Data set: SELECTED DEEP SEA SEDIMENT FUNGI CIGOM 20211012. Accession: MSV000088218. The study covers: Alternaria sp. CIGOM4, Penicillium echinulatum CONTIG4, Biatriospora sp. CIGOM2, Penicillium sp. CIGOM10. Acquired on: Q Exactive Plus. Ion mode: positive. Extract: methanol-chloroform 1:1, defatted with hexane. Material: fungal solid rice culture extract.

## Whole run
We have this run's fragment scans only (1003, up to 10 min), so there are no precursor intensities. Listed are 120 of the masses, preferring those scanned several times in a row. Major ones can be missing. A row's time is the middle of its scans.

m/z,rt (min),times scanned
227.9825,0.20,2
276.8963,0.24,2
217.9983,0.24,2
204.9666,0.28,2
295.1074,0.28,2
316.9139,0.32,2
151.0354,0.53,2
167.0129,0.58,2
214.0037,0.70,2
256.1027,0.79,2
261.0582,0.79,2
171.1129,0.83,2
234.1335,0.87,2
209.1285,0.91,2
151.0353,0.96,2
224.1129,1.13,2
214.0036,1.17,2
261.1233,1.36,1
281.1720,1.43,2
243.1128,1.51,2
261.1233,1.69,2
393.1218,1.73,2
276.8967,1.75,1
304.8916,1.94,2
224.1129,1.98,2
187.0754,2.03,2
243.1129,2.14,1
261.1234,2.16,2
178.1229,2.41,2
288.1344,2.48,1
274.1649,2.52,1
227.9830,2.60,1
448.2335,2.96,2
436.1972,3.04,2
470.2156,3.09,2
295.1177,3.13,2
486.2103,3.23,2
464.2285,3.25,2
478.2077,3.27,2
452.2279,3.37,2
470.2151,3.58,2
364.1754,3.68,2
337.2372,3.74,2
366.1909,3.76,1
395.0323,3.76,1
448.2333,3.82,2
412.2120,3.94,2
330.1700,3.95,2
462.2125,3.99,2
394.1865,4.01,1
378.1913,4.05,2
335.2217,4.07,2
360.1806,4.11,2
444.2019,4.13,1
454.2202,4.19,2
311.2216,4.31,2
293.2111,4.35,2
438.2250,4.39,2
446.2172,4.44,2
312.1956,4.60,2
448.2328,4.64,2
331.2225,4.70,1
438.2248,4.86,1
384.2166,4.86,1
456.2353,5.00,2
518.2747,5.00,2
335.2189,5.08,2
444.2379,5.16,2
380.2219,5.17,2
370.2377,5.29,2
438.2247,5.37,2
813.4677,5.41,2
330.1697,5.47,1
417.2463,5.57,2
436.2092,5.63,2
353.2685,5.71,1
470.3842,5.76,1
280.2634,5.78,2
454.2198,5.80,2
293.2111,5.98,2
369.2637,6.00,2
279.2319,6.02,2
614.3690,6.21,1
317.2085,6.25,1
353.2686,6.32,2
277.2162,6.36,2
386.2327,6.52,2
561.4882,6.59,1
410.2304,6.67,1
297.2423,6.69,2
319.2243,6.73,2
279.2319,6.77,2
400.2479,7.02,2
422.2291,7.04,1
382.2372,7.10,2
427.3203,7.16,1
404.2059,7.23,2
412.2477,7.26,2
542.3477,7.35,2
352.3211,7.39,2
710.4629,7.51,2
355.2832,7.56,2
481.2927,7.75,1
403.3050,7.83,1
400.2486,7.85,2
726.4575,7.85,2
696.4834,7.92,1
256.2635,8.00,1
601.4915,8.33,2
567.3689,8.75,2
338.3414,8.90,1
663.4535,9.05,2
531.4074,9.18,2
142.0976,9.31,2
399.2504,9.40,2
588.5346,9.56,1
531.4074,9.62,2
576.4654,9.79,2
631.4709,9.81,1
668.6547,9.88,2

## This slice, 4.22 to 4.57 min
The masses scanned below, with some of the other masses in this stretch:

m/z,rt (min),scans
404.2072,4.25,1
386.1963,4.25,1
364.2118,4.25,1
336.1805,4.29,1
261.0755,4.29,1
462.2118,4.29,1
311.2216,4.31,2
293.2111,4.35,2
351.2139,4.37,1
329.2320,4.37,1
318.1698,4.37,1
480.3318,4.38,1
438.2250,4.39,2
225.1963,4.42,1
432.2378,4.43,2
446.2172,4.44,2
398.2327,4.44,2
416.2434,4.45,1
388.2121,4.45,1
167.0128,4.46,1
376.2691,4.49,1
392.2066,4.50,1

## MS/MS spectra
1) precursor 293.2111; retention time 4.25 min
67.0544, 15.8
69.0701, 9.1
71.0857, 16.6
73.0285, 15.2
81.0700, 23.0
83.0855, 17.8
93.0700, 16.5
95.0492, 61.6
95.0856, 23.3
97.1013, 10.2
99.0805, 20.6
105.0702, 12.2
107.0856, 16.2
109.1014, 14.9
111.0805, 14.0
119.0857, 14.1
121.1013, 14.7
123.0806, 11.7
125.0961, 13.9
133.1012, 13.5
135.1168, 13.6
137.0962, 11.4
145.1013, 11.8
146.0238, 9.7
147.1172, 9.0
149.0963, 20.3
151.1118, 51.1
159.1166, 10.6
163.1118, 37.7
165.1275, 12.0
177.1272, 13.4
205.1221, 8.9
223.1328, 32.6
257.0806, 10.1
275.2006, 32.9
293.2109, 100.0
The ion is C18H29O3+.
Fragment ions:
67.0544 C5H7+
69.0701 C5H9+
71.0857 C5H11+
73.0285 C3H5O2+
81.0700 C6H9+
83.0855 C6H11+
93.0700 C7H9+
95.0492 C6H7O+ (C12H22O2 lost)
95.0856 C7H11+ (C11H18O3 lost)
97.1013 C7H13+ (C11H16O3 lost)
99.0805 C6H11O+ (C12H18O2 lost)
105.0702 C8H9+ (C10H20O3 lost)
107.0856 C8H11+ (C10H18O3 lost)
109.1014 C8H13+ (C10H16O3 lost)
111.0805 C7H11O+ (C11H18O2 lost)
119.0857 C9H11+ (C9H18O3 lost)
121.1013 C9H13+ (C9H16O3 lost)
123.0806 C8H11O+ (C10H18O2 lost)
125.0961 C8H13O+ (C10H16O2 lost)
133.1012 C10H13+ (C8H16O3 lost)
135.1168 C10H15+ (C8H14O3 lost)
137.0962 C9H13O+ (C9H16O2 lost)
145.1013 C11H13+ (C7H16O3 lost)
147.1172 C11H15+ (C7H14O3 lost)
149.0963 C10H13O+ (C8H16O2 lost)
151.1118 C10H15O+ (C8H14O2 lost)
163.1118 C11H15O+ (C7H14O2 lost)
165.1275 C11H17O+ (C7H12O2 lost)
177.1272 C12H17O+ (C6H12O2 lost)
205.1221 C13H17O2+ (C5H12O lost)
223.1328 C13H19O3+ (C5H10 lost)
275.2006 C18H27O2+ (H2O lost)
293.2109 C18H29O3+ (precursor)

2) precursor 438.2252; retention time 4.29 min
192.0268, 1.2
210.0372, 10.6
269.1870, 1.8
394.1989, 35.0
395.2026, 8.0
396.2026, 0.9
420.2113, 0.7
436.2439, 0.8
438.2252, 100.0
Ion C24H33NNaO5+, likely [M+Na]+ of C24H33NO5; structure open.
Fragment ions:
210.0372 C7H9NNaO5+
269.1870 C17H26NaO+ (C7H7NO4 lost)
394.1989 C22H29NNaO4+ (C2H4O lost)
438.2252 C24H33NNaO5+ (precursor)

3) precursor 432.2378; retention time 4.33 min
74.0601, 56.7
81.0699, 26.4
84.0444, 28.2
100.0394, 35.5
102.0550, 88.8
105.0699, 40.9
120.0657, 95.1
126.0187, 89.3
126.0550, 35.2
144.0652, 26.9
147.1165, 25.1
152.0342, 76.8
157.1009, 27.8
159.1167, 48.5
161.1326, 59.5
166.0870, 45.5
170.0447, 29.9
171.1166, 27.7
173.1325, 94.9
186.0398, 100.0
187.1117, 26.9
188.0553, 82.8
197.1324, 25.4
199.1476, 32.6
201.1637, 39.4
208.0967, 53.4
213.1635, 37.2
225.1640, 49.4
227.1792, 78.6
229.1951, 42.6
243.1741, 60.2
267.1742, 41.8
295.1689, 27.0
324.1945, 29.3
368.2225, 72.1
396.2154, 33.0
Ion C24H34NO6+, likely [M+H]+ of C24H33NO6; structure open.
Fragment ions:
74.0601 C3H8NO+
81.0699 C6H9+
84.0444 C4H6NO+
100.0394 C4H6NO2+
102.0550 C4H8NO2+
105.0699 C8H9+
120.0657 C4H10NO3+
126.0187 C5H4NO3+
126.0550 C6H8NO2+
144.0652 C6H10NO3+
147.1165 C11H15+
152.0342 C7H6NO3+
157.1009 C12H13+
166.0870 C9H12NO2+
170.0447 C7H8NO4+
171.1166 C13H15+
173.1325 C13H17+
186.0398 C7H8NO5+
187.1117 C13H15O+
188.0553 C7H10NO5+
197.1324 C15H17+
199.1476 C15H19+
201.1637 C15H21+
208.0967 C11H14NO3+
213.1635 C16H21+
225.1640 C17H21+
227.1792 C17H23+
229.1951 C17H25+
243.1741 C17H23O+ (C7H11NO5 lost)
267.1742 C19H23O+ (C5H11NO5 lost)
295.1689 C20H23O2+ (C4H11NO4 lost)
368.2225 C23H30NO3+ (CH2O2 + H2O lost)

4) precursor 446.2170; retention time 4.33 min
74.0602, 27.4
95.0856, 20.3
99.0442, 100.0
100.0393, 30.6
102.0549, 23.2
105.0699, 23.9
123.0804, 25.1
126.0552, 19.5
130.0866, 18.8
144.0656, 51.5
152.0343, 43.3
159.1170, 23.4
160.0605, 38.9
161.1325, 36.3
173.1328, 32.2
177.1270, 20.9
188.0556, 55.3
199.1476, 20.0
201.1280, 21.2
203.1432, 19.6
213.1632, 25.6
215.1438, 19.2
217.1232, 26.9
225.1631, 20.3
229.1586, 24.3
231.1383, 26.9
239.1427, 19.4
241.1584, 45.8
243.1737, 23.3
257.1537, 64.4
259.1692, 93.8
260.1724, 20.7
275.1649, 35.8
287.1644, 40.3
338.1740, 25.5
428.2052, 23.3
Ion C24H32NO7+, likely [M+H]+ of C24H31NO7; structure open.
Fragment ions:
74.0602 C3H8NO+
95.0856 C7H11+
99.0442 C5H7O2+
100.0393 C4H6NO2+
102.0549 C4H8NO2+
105.0699 C8H9+
123.0804 C8H11O+
126.0552 C6H8NO2+
130.0866 C6H12NO2+
144.0656 C6H10NO3+
152.0343 C7H6NO3+
160.0605 C6H10NO4+
173.1328 C13H17+
177.1270 C12H17O+
188.0556 C7H10NO5+
199.1476 C15H19+
201.1280 C14H17O+
203.1432 C14H19O+
213.1632 C16H21+
215.1438 C15H19O+
217.1232 C14H17O2+
225.1631 C17H21+
229.1586 C16H21O+
231.1383 C15H19O2+
239.1427 C17H19O+
241.1584 C17H21O+
243.1737 C17H23O+
257.1537 C17H21O2+ (C7H11NO5 lost)
259.1692 C17H23O2+ (C7H9NO5 lost)
275.1649 C17H23O3+ (C7H9NO4 lost)
287.1644 C18H23O3+ (C6H9NO4 lost)

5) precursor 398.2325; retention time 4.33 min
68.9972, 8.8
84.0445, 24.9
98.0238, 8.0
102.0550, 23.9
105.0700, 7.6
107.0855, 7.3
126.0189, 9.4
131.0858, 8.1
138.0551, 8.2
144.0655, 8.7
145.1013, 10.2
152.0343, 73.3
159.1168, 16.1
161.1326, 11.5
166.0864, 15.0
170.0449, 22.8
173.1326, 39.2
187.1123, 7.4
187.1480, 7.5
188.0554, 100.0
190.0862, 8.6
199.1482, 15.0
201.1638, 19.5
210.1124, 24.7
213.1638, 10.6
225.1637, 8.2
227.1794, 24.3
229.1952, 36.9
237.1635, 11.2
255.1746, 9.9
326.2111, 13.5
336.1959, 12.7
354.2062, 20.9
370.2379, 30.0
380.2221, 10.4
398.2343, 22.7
Ion C24H32NO4+, likely [M+H]+ of C24H31NO4; structure open. Class: Pyrrolines.
Fragment ions:
68.9972 C3HO2+
84.0445 C4H6NO+
98.0238 C4H4NO2+
102.0550 C4H8NO2+
105.0700 C8H9+
107.0855 C8H11+
126.0189 C5H4NO3+
131.0858 C10H11+
138.0551 C7H8NO2+
144.0655 C6H10NO3+
145.1013 C11H13+
152.0343 C7H6NO3+
166.0864 C9H12NO2+
170.0449 C7H8NO4+
173.1326 C13H17+
187.1123 C13H15O+
187.1480 C14H19+
190.0862 C11H12NO2+
199.1482 C15H19+ (C9H13NO4 lost)
201.1638 C15H21+ (C9H11NO4 lost)
210.1124 C11H16NO3+ (C13H16O lost)
213.1638 C16H21+ (C8H11NO4 lost)
225.1637 C17H21+ (C7H11NO4 lost)
227.1794 C17H23+ (C7H9NO4 lost)
229.1952 C17H25+ (C7H7NO4 lost)
237.1635 C18H21+ (C6H11NO4 lost)
255.1746 C18H23O+ (C6H9NO3 lost)
326.2111 C21H28NO2+ (C3H4O2 lost)
336.1959 C22H26NO2+ (C2H6O2 lost)
354.2062 C22H28NO3+ (C2H4O lost)
370.2379 C23H32NO3+ (CO lost)
380.2221 C24H30NO3+ (H2O lost)
398.2343 C24H32NO4+ (precursor)
Chance of each structure for C24H31NO4 [M+H]+:
Altercrasin E, CC=CC1C=C2C=CC3CC(C)CCC3C2(C)C(=O)C12C(=O)NC(C(C)O)C2=O 0.15
CC=CC=CC1C=CC2CC(C)C=CC2C1(C)C(O)=C1C(=O)NC(C(C)O)C1=O (in silico) 0.10
not listed 0.75

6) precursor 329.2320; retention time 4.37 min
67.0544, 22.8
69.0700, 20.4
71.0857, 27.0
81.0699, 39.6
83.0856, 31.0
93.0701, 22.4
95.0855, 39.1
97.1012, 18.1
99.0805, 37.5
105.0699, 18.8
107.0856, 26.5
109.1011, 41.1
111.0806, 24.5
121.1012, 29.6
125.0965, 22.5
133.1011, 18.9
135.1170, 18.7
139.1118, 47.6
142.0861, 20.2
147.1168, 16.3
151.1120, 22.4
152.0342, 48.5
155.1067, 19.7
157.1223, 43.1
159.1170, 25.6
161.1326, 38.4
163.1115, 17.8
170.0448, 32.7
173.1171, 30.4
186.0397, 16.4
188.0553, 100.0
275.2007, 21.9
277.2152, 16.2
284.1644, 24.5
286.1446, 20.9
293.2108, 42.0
Best ion formula, uncertain: C18H33O5+. This ion alone may not settle the call.
Fragment ions:
67.0544 C5H7+
69.0700 C5H9+
71.0857 C5H11+
81.0699 C6H9+
83.0856 C6H11+
93.0701 C7H9+
95.0855 C7H11+
97.1012 C7H13+
99.0805 C6H11O+
105.0699 C8H9+
107.0856 C8H11+
109.1011 C8H13+
111.0806 C7H11O+
121.1012 C9H13+
125.0965 C8H13O+
133.1011 C10H13+
135.1170 C10H15+ (C8H18O5 lost)
139.1118 C9H15O+ (C9H18O4 lost)
147.1168 C11H15+
151.1120 C10H15O+ (C8H18O4 lost)
155.1067 C9H15O2+ (C9H18O3 lost)
157.1223 C9H17O2+ (C9H16O3 lost)
163.1115 C11H15O+
173.1171 C9H17O3+ (C9H16O2 lost)
275.2007 C18H27O2+ (3 H2O lost)
293.2108 C18H29O3+ (2 H2O lost)

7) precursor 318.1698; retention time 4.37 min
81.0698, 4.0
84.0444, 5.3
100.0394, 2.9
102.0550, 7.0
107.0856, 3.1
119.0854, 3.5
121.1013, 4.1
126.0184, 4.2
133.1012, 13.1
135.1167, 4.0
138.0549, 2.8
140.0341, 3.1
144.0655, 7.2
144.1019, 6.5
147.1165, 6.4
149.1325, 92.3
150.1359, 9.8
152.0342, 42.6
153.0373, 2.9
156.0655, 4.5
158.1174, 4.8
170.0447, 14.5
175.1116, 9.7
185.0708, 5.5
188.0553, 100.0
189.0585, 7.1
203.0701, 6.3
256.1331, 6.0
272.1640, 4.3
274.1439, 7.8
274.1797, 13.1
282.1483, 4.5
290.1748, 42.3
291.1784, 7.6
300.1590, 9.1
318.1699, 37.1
The ion is C18H24NO4+.
Fragment ions:
84.0444 C4H6NO+
102.0550 C4H8NO2+
121.1013 C9H13+ (C9H11NO4 lost)
126.0184 C5H4NO3+ (C13H20O lost)
133.1012 C10H13+ (C8H11NO4 lost)
144.0655 C6H10NO3+ (C12H14O lost)
144.1019 C7H14NO2+ (C11H10O2 lost)
147.1165 C11H15+ (C7H9NO4 lost)
149.1325 C11H17+ (C7H7NO4 lost)
152.0342 C7H6NO3+ (C11H18O lost)
156.0655 C7H10NO3+ (C11H14O lost)
158.1174 C8H16NO2+ (C10H8O2 lost)
170.0447 C7H8NO4+ (C11H16 lost)
175.1116 C12H15O+ (C6H9NO3 lost)
203.0701 C12H11O3+ (C6H13NO lost)
256.1331 C16H18NO2+ (C2H6O2 lost)
272.1640 C17H22NO2+ (CH2O2 lost)
274.1439 C16H20NO3+ (C2H4O lost)
274.1797 C17H24NO2+ (CO2 lost)
282.1483 C18H20NO2+ (2 H2O lost)
290.1748 C17H24NO3+ (CO lost)
300.1590 C18H22NO3+ (H2O lost)
318.1699 C18H24NO4+ (precursor)

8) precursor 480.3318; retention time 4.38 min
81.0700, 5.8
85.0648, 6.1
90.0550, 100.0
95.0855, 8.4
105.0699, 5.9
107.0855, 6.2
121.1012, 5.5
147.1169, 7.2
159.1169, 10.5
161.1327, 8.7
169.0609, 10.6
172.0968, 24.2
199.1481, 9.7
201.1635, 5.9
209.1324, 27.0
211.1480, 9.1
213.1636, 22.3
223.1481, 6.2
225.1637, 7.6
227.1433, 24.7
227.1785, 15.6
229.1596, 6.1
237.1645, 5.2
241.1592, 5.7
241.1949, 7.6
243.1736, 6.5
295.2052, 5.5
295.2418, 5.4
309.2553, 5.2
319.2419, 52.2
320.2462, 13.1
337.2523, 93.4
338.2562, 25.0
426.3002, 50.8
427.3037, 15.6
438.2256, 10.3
[M+H]+ of Ala-CA (C27H45NO6); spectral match. C1(O)CC2C(C(O)CC3CC(O)CCC32C)C2CCC(C(C)CCC(=O)NC(C)C(=O)O)C12C Stereochemistry is not determined.
Fragment ions:
90.0550 C3H8NO2+
95.0855 C7H11+
105.0699 C8H9+
107.0855 C8H11+
121.1012 C9H13+
147.1169 C11H15+
172.0968 C8H14NO3+
199.1481 C15H19+
201.1635 C15H21+
209.1324 C16H17+
211.1480 C16H19+
213.1636 C16H21+
223.1481 C17H19+
225.1637 C17H21+
227.1433 C16H19O+
229.1596 C16H21O+
237.1645 C18H21+
241.1592 C17H21O+
241.1949 C18H25+
243.1736 C17H23O+
319.2419 C24H31+
337.2523 C24H33O+
426.3002 C27H40NO3+ (3 H2O lost)

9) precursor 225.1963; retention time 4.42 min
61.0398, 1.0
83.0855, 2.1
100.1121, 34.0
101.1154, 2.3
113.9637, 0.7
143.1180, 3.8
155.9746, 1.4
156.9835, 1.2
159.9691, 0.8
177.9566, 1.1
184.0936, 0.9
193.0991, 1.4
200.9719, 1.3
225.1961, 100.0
Tentatively Dicyclohexylurea, O=C(NC1CCCCC1)NC1CCCCC1 (C13H24N2O, [M+H]+). The call may need more than this one scan.
Fragment ions:
83.0855 C6H11+ (C7H14N2O lost)
100.1121 C6H14N+ (C7H11NO lost)
143.1180 C7H15N2O+ (C6H10 lost)
225.1961 C13H25N2O+ (precursor)
Chance of each structure for C13H24N2O [M+H]+:
Dicyclohexylurea, O=C(NC1CCCCC1)NC1CCCCC1 0.62
not listed 0.38

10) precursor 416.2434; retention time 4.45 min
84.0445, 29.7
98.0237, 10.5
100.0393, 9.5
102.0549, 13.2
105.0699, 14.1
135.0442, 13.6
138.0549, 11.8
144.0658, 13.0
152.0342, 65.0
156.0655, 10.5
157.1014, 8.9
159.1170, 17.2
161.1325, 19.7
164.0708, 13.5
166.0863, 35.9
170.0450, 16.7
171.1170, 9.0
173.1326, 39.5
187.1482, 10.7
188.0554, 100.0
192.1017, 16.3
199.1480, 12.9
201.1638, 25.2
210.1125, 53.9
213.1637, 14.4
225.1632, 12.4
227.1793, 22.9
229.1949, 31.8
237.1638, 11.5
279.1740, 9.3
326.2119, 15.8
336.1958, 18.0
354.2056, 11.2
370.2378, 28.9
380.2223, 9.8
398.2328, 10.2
Ion C24H34NO5+, likely [M+H]+ of C24H33NO5; structure open.
Fragment ions:
84.0445 C4H6NO+
98.0237 C4H4NO2+
100.0393 C4H6NO2+
102.0549 C4H8NO2+
105.0699 C8H9+
135.0442 C8H7O2+
138.0549 C7H8NO2+
144.0658 C6H10NO3+
152.0342 C7H6NO3+
156.0655 C7H10NO3+
157.1014 C12H13+
164.0708 C9H10NO2+
166.0863 C9H12NO2+
170.0450 C7H8NO4+
171.1170 C13H15+
173.1326 C13H17+
187.1482 C14H19+
188.0554 C7H10NO5+
192.1017 C11H14NO2+
199.1480 C15H19+
201.1638 C15H21+
210.1125 C11H16NO3+
213.1637 C16H21+
225.1632 C17H21+ (C7H13NO5 lost)
227.1793 C17H23+ (C7H11NO5 lost)
229.1949 C17H25+ (C7H9NO5 lost)
237.1638 C18H21+ (C6H13NO5 lost)
279.1740 C20H23O+ (C4H11NO4 lost)
326.2119 C21H28NO2+ (C3H6O3 lost)
336.1958 C22H26NO2+
354.2056 C22H28NO3+ (C2H6O2 lost)
370.2378 C23H32NO3+ (CH2O2 lost)
380.2223 C24H30NO3+ (2 H2O lost)
398.2328 C24H32NO4+ (H2O lost)

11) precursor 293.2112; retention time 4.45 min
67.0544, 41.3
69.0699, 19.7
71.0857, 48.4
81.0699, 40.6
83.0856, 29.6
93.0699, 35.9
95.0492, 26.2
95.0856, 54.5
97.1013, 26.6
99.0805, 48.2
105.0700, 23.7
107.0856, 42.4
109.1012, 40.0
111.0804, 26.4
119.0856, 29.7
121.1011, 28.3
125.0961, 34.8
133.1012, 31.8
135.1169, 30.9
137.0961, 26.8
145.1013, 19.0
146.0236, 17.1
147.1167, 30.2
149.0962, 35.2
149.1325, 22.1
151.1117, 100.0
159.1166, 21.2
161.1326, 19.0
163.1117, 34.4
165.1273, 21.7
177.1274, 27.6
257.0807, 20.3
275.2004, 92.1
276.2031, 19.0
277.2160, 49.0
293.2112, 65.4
The ion is C18H29O3+.
Fragment ions:
67.0544 C5H7+
69.0699 C5H9+
71.0857 C5H11+
81.0699 C6H9+
83.0856 C6H11+
93.0699 C7H9+
95.0492 C6H7O+ (C12H22O2 lost)
95.0856 C7H11+ (C11H18O3 lost)
97.1013 C7H13+ (C11H16O3 lost)
99.0805 C6H11O+ (C12H18O2 lost)
105.0700 C8H9+ (C10H20O3 lost)
107.0856 C8H11+ (C10H18O3 lost)
109.1012 C8H13+ (C10H16O3 lost)
111.0804 C7H11O+ (C11H18O2 lost)
119.0856 C9H11+ (C9H18O3 lost)
121.1011 C9H13+ (C9H16O3 lost)
125.0961 C8H13O+ (C10H16O2 lost)
133.1012 C10H13+ (C8H16O3 lost)
135.1169 C10H15+ (C8H14O3 lost)
137.0961 C9H13O+ (C9H16O2 lost)
145.1013 C11H13+ (C7H16O3 lost)
147.1167 C11H15+ (C7H14O3 lost)
149.0962 C10H13O+ (C8H16O2 lost)
149.1325 C11H17+ (C7H12O3 lost)
151.1117 C10H15O+ (C8H14O2 lost)
163.1117 C11H15O+ (C7H14O2 lost)
165.1273 C11H17O+ (C7H12O2 lost)
177.1274 C12H17O+ (C6H12O2 lost)
275.2004 C18H27O2+ (H2O lost)
293.2112 C18H29O3+ (precursor)

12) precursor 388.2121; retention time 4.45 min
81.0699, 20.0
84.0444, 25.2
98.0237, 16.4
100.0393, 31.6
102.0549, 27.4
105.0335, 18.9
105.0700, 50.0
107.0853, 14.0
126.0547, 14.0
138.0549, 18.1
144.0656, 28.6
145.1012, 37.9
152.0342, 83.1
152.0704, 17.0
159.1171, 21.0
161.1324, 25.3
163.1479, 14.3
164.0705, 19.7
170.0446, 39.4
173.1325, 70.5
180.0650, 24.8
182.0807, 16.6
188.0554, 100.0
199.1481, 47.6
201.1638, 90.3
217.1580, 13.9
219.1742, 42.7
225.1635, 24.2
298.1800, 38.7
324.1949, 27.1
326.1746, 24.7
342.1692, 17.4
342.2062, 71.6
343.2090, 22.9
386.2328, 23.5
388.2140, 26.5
The ion is C22H30NO5+.
Fragment ions:
81.0699 C6H9+
84.0444 C4H6NO+
98.0237 C4H4NO2+
100.0393 C4H6NO2+
102.0549 C4H8NO2+
105.0335 C7H5O+
105.0700 C8H9+
107.0853 C8H11+
126.0547 C6H8NO2+
138.0549 C7H8NO2+
144.0656 C6H10NO3+
145.1012 C11H13+
152.0342 C7H6NO3+
152.0704 C8H10NO2+
163.1479 C12H19+
164.0705 C9H10NO2+
170.0446 C7H8NO4+
173.1325 C13H17+
180.0650 C9H10NO3+
182.0807 C9H12NO3+
188.0554 C7H10NO5+
199.1481 C15H19+ (C7H11NO5 lost)
201.1638 C15H21+ (C7H9NO5 lost)
217.1580 C15H21O+ (C7H9NO4 lost)
219.1742 C15H23O+ (C7H7NO4 lost)
225.1635 C17H21+ (C5H9NO5 lost)
298.1800 C19H24NO2+ (C3H6O3 lost)
324.1949 C21H26NO2+ (CH2O2 + H2O lost)
326.1746 C20H24NO3+ (C2H6O2 lost)
342.1692 C20H24NO4+ (C2H6O lost)
342.2062 C21H28NO3+ (CH2O2 lost)
388.2140 C22H30NO5+ (precursor)

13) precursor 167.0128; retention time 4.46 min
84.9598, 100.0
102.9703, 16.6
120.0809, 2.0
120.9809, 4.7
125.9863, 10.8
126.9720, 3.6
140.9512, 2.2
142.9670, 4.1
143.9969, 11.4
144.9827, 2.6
Reads as inorganic or metal-containing ion.

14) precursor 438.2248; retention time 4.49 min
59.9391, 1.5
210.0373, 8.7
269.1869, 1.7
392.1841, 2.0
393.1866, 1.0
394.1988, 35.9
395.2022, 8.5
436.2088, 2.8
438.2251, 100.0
Ion C24H33NNaO5+, likely [M+Na]+ of C24H33NO5; structure open.
Fragment ions:
210.0373 C7H9NNaO5+
269.1869 C17H26NaO+ (C7H7NO4 lost)
392.1841 C22H27NNaO4+ (C2H6O lost)
394.1988 C22H29NNaO4+ (C2H4O lost)
438.2251 C24H33NNaO5+ (precursor)

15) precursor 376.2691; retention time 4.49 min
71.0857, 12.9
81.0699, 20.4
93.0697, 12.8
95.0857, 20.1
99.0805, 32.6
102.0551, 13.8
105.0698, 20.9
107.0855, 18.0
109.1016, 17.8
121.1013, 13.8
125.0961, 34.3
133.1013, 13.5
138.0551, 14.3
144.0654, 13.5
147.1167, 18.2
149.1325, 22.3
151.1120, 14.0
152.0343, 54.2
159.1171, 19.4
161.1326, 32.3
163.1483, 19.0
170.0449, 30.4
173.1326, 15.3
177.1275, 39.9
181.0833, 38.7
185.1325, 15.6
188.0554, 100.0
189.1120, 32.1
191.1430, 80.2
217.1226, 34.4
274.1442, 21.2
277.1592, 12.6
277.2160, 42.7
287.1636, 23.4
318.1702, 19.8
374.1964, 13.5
Best ion formula, uncertain: C19H38NO6+.
Fragment ions:
71.0857 C5H11+
81.0699 C6H9+
93.0697 C7H9+
95.0857 C7H11+
99.0805 C6H11O+
102.0551 C4H8NO2+
105.0698 C8H9+
107.0855 C8H11+
109.1016 C8H13+
121.1013 C9H13+
125.0961 C8H13O+
133.1013 C10H13+
138.0551 C7H8NO2+
144.0654 C6H10NO3+
147.1167 C11H15+
149.1325 C11H17+
151.1120 C10H15O+
152.0343 C7H6NO3+
163.1483 C12H19+
170.0449 C7H8NO4+
173.1326 C13H17+
177.1275 C12H17O+
185.1325 C14H17+
188.0554 C7H10NO5+
189.1120 C9H17O4+ (C10H21NO2 lost)
191.1430 C13H19O+
277.2160 C18H29O2+

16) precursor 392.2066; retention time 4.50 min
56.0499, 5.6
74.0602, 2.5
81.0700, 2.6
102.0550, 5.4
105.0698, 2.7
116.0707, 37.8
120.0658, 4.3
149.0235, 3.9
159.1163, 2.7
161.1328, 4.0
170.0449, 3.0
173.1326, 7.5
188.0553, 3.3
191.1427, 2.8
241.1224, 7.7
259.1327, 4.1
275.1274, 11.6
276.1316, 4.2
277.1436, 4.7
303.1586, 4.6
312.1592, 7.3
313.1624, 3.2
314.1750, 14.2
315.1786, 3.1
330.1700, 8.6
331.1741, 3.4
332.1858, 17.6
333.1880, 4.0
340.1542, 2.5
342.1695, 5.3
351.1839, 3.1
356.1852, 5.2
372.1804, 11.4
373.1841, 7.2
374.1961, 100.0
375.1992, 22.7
Ion C21H30NO6+, likely [M+H]+ of C21H29NO6; structure open.
Fragment ions:
56.0499 C3H6N+
102.0550 C4H8NO2+
116.0707 C5H10NO2+
120.0658 C4H10NO3+
173.1326 C13H17+
241.1224 C16H17O2+ (C5H13NO4 lost)
259.1327 C16H19O3+ (C5H11NO3 lost)
275.1274 C16H19O4+ (C5H11NO2 lost)
277.1436 C16H21O4+ (C5H9NO2 lost)
303.1586 C18H23O4+ (C3H7NO2 lost)
312.1592 C19H22NO3+
314.1750 C19H24NO3+ (C2H6O3 lost)
330.1700 C19H24NO4+ (C2H6O2 lost)
332.1858 C19H26NO4+ (C2H4O2 lost)
342.1695 C20H24NO4+
356.1852 C21H26NO4+ (2 H2O lost)
374.1961 C21H28NO5+ (H2O lost)

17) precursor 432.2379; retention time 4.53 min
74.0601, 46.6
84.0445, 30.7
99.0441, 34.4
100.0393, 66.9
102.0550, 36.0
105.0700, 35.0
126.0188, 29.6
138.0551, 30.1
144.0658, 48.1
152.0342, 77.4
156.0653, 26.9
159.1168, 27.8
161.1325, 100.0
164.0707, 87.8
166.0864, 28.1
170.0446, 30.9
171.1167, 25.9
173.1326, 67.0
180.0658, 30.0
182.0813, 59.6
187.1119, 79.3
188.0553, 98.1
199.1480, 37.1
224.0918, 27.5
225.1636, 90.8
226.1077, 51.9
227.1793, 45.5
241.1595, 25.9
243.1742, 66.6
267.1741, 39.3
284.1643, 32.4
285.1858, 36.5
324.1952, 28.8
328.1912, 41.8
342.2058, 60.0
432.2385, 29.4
Ion C24H34NO6+, likely [M+H]+ of C24H33NO6; structure open.
Fragment ions:
74.0601 C3H8NO+
84.0445 C4H6NO+
99.0441 C5H7O2+
100.0393 C4H6NO2+
102.0550 C4H8NO2+
105.0700 C8H9+
126.0188 C5H4NO3+
138.0551 C7H8NO2+
144.0658 C6H10NO3+
152.0342 C7H6NO3+
156.0653 C7H10NO3+
164.0707 C9H10NO2+
166.0864 C9H12NO2+
170.0446 C7H8NO4+
171.1167 C13H15+
173.1326 C13H17+
180.0658 C9H10NO3+
182.0813 C9H12NO3+
187.1119 C13H15O+
188.0553 C7H10NO5+
199.1480 C15H19+
224.0918 C11H14NO4+
225.1636 C17H21+
226.1077 C11H16NO4+
227.1793 C17H23+
241.1595 C17H21O+ (C7H13NO5 lost)
243.1742 C17H23O+ (C7H11NO5 lost)
267.1741 C19H23O+ (C5H11NO5 lost)
284.1643 C18H22NO2+ (C6H12O4 lost)
285.1858 C19H25O2+ (C5H9NO4 lost)
324.1952 C21H26NO2+ (C3H8O4 lost)
328.1912 C20H26NO3+ (C4H8O3 lost)
342.2058 C21H28NO3+ (C3H6O3 lost)
432.2385 C24H34NO6+ (precursor)

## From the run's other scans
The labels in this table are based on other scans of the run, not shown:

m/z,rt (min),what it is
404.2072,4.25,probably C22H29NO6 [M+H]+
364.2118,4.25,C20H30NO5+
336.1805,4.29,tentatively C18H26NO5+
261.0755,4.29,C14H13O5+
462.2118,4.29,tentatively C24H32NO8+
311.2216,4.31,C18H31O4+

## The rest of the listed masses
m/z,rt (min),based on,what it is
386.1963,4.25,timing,probably [M+H-H2O]+ of the molecule that gives 404.2072 (C22H29NO6)
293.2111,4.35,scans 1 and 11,C18H29O3+
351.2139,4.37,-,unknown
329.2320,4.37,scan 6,tentatively C18H33O5+
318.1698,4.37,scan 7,C18H24NO4+
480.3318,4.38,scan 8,"putatively Ala-CA, C27H45NO6 [M+H]+"
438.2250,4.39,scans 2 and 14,probably C24H33NO5 [M+Na]+
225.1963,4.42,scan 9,"tentatively Dicyclohexylurea, C13H24N2O [M+H]+, usually a lab contaminant"
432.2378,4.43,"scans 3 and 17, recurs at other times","probably C24H33NO6 [M+H]+ (perhaps background, or a peak's tail)"
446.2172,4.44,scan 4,probably C24H31NO7 [M+H]+
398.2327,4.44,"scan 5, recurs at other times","probably C24H31NO4 [M+H]+ (perhaps background, or a peak's tail)"
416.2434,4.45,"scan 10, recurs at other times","probably C24H33NO5 [M+H]+ (perhaps background, or a peak's tail)"
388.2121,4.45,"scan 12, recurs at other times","C22H30NO5+ (perhaps background, or a peak's tail)"
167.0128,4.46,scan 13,probably an inorganic or metal-containing ion
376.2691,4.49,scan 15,tentatively C19H38NO6+
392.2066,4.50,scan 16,probably C21H29NO6 [M+H]+

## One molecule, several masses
- At 4.25 min, 2 masses probably come from one molecule, C22H29NO6: 404.2072 [M+H]+ and 386.1963 [M+H-H2O]+.